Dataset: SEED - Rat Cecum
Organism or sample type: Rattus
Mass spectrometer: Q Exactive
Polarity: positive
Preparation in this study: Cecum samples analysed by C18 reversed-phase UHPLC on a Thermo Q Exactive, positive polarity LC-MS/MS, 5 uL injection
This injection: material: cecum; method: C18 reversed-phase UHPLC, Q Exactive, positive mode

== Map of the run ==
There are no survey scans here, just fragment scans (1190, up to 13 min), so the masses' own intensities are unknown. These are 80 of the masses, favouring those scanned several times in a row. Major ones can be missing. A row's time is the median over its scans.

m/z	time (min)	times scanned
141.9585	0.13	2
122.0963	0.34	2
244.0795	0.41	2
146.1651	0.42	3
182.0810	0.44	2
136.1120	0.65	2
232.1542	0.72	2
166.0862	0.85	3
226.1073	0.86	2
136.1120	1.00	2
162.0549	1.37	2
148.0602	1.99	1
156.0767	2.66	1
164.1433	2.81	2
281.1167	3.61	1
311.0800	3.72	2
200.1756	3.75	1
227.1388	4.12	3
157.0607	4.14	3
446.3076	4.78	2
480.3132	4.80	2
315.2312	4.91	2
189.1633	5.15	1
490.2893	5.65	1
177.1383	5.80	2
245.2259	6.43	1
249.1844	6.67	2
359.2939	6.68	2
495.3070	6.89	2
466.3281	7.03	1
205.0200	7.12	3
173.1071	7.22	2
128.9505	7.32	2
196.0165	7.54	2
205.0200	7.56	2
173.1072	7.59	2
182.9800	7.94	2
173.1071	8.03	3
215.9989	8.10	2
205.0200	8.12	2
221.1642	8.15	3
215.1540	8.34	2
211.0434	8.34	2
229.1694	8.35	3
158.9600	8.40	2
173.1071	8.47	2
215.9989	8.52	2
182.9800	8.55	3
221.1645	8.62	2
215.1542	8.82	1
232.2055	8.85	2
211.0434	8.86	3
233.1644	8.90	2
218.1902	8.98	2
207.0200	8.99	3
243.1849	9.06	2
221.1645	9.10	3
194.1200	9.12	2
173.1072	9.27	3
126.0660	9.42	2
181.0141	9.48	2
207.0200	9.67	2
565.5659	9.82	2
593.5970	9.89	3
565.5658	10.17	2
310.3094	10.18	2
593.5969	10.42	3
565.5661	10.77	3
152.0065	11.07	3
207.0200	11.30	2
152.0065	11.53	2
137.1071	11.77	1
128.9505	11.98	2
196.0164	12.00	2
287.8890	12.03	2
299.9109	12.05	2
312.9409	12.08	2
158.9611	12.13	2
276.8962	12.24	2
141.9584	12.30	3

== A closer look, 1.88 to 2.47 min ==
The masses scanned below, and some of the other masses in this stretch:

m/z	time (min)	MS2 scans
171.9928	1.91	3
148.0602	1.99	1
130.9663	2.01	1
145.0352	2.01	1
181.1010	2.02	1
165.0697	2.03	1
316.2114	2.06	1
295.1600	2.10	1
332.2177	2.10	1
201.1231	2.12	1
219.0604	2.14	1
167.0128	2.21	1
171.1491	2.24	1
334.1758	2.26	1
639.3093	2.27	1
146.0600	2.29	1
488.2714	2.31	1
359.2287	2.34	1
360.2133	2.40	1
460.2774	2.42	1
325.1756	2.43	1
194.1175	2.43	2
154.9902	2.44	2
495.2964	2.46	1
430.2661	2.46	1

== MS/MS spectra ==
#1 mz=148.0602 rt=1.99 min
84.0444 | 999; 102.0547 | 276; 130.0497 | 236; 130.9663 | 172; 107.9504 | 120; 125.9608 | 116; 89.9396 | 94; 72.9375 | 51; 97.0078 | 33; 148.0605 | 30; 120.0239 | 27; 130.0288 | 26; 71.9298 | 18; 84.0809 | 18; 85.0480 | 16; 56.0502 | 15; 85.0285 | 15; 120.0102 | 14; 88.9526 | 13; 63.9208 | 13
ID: Likely glutamic acid, NC(CCC(=O)O)C(=O)O (C5H9NO4, [M+H]+). Estimated probability 0.88. Class: Carboxylic acids and derivatives. A better scan would help confirm this.
Assigned peaks: m/z 148.0605 precursor; m/z 130.0497 C5H8NO3+ (H2O lost); m/z 102.0547 C4H8NO2+ (CH2O2 lost); m/z 84.0444 C4H6NO+ (CH2O2 + H2O lost)
Candidates for C5H9NO4 [M+H]+, with the chance of each: 88% glutamic acid, NC(CCC(=O)O)C(=O)O; 12% other

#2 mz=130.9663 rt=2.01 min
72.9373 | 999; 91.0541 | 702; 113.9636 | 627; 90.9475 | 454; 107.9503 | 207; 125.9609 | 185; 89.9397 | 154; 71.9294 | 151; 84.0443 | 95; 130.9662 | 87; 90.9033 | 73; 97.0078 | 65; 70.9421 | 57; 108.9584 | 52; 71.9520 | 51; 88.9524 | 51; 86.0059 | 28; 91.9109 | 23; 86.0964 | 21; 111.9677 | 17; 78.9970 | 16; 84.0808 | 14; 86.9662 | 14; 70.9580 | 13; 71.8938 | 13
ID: Likely inorganic or metal-containing ion. Estimated probability 0.80.

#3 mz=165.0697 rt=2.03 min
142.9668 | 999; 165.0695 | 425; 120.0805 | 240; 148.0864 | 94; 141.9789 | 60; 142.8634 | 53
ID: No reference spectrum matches. Formula: undetermined.

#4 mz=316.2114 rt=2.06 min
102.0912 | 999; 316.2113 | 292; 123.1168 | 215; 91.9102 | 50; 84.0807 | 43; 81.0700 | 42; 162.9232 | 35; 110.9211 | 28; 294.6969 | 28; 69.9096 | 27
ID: Ion C16H30NO5+, likely [M+H]+ of C16H29NO5; structure open. Estimated probability 0.89. Class: Fatty Acyls.
Assigned peaks: m/z 316.2113 precursor; m/z 123.1168 C9H15+ (C7H15NO5 lost); m/z 102.0912 C5H12NO+; m/z 84.0807 C5H10N+; m/z 81.0700 C6H9+
Candidates for C16H29NO5 [M+H]+, with the chance of each: 11% COC(=O)CCC(=O)OCCN1C(C)(C)CC(O)CC1(C)C; 3% CC1(C)CC(OC(=O)CCCC(=O)O)CC(C)(C)N1CCO (in silico); 3% COC(=O)CCC(=O)OC1CC(C)(C)N(CCO)C(C)(C)C1 (in silico); 83% other

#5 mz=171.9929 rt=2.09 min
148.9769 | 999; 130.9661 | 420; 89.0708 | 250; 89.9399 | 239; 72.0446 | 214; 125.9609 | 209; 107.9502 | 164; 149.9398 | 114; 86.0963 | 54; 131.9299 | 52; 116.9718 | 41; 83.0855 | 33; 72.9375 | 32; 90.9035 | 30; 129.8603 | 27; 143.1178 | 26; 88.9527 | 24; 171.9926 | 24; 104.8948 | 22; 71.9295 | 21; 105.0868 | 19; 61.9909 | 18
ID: Likely inorganic or metal-containing ion. Estimated probability 0.80.

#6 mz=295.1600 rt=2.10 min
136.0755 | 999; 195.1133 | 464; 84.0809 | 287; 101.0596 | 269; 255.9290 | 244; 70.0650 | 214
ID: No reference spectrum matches. Formula: undetermined. Small ions: 136.0755 C8H10NO+, 84.0809 C5H10N+, 70.0650 C4H8N+.

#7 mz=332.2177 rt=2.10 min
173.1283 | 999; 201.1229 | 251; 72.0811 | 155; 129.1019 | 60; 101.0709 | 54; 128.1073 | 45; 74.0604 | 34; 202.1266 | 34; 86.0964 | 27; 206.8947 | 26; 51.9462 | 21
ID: Ion C15H30N3O5+, likely [M+H]+ of C15H29N3O5; structure open. Estimated probability 1.00. Class: Carboxylic acids and derivatives.
Assigned peaks: m/z 201.1229 C9H17N2O3+ (C6H13NO2 lost); m/z 173.1283 C8H17N2O2+ (C7H13NO3 lost); m/z 129.1019 C6H13N2O+; m/z 128.1073 C7H14NO+; m/z 101.0709 C4H9N2O+; m/z 72.0811 C4H10N+
Candidates for C15H29N3O5 [M+H]+, with the chance of each: 21% Thr-Val-Leu, CC(C)CC(NC(=O)C(NC(=O)C(N)C(C)O)C(C)C)C(=O)O; 9% Thr-Val-Ile, CCC(C)C(NC(=O)C(NC(=O)C(N)C(C)O)C(C)C)C(=O)O; 70% other

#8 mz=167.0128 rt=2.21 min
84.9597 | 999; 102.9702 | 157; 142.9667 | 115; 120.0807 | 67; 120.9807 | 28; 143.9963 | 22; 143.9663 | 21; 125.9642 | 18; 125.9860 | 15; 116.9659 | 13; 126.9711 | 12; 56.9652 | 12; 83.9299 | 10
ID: Reads as calcium adduct ion (CaC5H7N2O2+). Estimated probability 0.86.

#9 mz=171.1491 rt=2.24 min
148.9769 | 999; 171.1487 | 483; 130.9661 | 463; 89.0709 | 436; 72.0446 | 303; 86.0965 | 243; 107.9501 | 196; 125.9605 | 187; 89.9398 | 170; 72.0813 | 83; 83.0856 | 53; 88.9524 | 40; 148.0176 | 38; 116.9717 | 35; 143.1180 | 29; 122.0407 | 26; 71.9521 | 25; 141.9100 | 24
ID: Ion formula probably C9H19N2O+. Some main peaks are unassigned, so the spectrum may be mixed.

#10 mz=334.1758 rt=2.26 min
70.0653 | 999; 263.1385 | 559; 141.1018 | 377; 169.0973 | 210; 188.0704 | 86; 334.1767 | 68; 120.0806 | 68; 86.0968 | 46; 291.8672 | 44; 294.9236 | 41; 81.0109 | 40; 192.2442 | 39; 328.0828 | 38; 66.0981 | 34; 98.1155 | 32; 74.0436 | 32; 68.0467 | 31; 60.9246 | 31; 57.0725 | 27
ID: [M+H]+ of C17H23N3O4; probably Ala-Pro-Phe, CC(N)C(=O)N1CCCC1C(=O)NC(Cc1ccccc1)C(=O)O or a near isomer. Estimated probability 0.75. Class: Polypeptides.
Assigned peaks: m/z 334.1767 precursor; m/z 263.1385 C14H19N2O3+ (C3H5NO lost); m/z 188.0704 C11H10NO2+ (C6H14N2O2 lost); m/z 169.0973 C8H13N2O2+ (C9H11NO2 lost); m/z 141.1018 C7H13N2O+ (C10H11NO3 lost); m/z 120.0806 C8H10N+; m/z 86.0968 C5H12N+; m/z 70.0653 C4H8N+

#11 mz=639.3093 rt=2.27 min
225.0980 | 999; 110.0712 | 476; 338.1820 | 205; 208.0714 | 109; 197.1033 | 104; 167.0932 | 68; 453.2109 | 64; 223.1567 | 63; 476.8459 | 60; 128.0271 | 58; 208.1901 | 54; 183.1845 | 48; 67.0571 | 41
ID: Ion formula probably C27H43N8O10+. Estimated probability 0.62.
Assigned peaks: m/z 338.1820 C15H24N5O4+; m/z 225.0980 C9H13N4O3+; m/z 208.0714 C9H10N3O3+; m/z 197.1033 C8H13N4O2+; m/z 183.1845 C11H23N2+; m/z 167.0932 C7H11N4O+; m/z 110.0712 C5H8N3+

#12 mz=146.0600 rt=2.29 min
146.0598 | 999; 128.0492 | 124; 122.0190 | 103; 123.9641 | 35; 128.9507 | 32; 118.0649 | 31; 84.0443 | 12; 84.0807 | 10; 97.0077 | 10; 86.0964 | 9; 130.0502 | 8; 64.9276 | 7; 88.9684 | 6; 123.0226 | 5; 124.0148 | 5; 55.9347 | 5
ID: The ion is C9H8NO+.

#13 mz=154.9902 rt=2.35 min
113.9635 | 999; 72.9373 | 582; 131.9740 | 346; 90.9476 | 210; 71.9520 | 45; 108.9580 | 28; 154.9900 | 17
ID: Likely inorganic or metal-containing ion. Estimated probability 0.80.

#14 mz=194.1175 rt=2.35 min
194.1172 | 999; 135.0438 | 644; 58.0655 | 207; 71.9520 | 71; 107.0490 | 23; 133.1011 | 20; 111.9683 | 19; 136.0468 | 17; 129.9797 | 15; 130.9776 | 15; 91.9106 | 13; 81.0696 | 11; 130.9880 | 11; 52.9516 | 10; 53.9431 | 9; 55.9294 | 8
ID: [M]+ of C11H16NO2; best candidate, uncertain: (4-carboxyphenyl)methyl-trimethylazanium, C[N+](C)(C)Cc1ccc(C(=O)O)cc1. Estimated probability 0.57.
Assigned peaks: m/z 194.1172 precursor; m/z 135.0438 C8H7O2+ (C3H9N lost); m/z 58.0655 C3H8N+ (C8H8O2 lost)
Candidates for C11H16NO2 [M]+, with the chance of each: 57% (4-carboxyphenyl)methyl-trimethylazanium, C[N+](C)(C)Cc1ccc(C(=O)O)cc1; 6% (3-carboxyphenyl)methyl-trimethylazanium, C[N+](C)(C)Cc1cccc(C(=O)O)c1; 37% other

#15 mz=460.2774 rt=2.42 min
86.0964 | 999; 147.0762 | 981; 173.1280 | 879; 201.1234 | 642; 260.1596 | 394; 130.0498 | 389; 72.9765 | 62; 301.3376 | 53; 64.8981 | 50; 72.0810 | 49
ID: Ion C20H38N5O7+, likely [M+H]+ of C20H37N5O7; structure open. Estimated probability 0.84.
Assigned peaks: m/z 260.1596 C11H22N3O4+; m/z 201.1234 C9H17N2O3+; m/z 173.1280 C8H17N2O2+; m/z 147.0762 C5H11N2O3+; m/z 130.0498 C5H8NO3+; m/z 86.0964 C5H12N+; m/z 72.0810 C4H10N+

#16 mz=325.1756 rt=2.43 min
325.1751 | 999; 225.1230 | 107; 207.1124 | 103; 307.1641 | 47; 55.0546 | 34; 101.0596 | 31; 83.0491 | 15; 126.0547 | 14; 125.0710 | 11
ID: Ion formula probably C16H25N2O5+. A better scan would help confirm this. Estimated probability 0.79.
Assigned peaks: m/z 325.1751 precursor; m/z 307.1641 C16H23N2O4+ (H2O lost); m/z 225.1230 C11H17N2O3+ (C5H8O2 lost); m/z 207.1124 C11H15N2O2+ (C5H10O3 lost); m/z 126.0547 C6H8NO2+ (C10H17NO3 lost); m/z 125.0710 C6H9N2O+; m/z 101.0596 C5H9O2+; m/z 83.0491 C5H7O+; m/z 55.0546 C4H7+

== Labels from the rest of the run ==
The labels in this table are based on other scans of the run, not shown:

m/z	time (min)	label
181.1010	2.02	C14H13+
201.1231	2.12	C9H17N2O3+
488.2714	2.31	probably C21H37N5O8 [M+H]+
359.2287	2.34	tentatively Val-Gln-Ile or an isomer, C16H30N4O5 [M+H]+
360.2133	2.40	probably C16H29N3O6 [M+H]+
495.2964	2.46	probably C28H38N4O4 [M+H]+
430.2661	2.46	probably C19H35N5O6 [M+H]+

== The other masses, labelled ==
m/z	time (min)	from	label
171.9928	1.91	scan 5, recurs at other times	probably an inorganic or metal-containing ion (perhaps background, or a peak's tail)
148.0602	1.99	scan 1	likely glutamic acid, C5H9NO4 [M+H]+
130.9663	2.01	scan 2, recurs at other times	probably an inorganic or metal-containing ion (perhaps background, or a peak's tail)
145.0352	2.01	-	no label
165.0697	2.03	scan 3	no label
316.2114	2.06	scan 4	probably C16H29NO5 [M+H]+
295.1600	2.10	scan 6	no label
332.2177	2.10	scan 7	probably C15H29N3O5 [M+H]+
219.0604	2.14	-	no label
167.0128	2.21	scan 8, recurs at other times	probably a calcium adduct ion (perhaps background, or a peak's tail)
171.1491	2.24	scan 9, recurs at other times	tentatively C9H19N2O+ (the spectrum may be mixed) (perhaps background, or a peak's tail)
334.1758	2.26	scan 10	likely Ala-Pro-Phe or an isomer, C17H23N3O4 [M+H]+
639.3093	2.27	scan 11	tentatively C27H43N8O10+
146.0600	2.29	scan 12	probably C9H8NO+
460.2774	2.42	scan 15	probably C20H37N5O7 [M+H]+
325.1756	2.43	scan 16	tentatively C16H25N2O5+
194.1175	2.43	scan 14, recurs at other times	tentatively (4-carboxyphenyl)methyl-trimethylazanium, C11H16NO2 [M]+, usually a lab contaminant (perhaps background, or a peak's tail)
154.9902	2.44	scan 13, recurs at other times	probably an inorganic or metal-containing ion (perhaps background, or a peak's tail)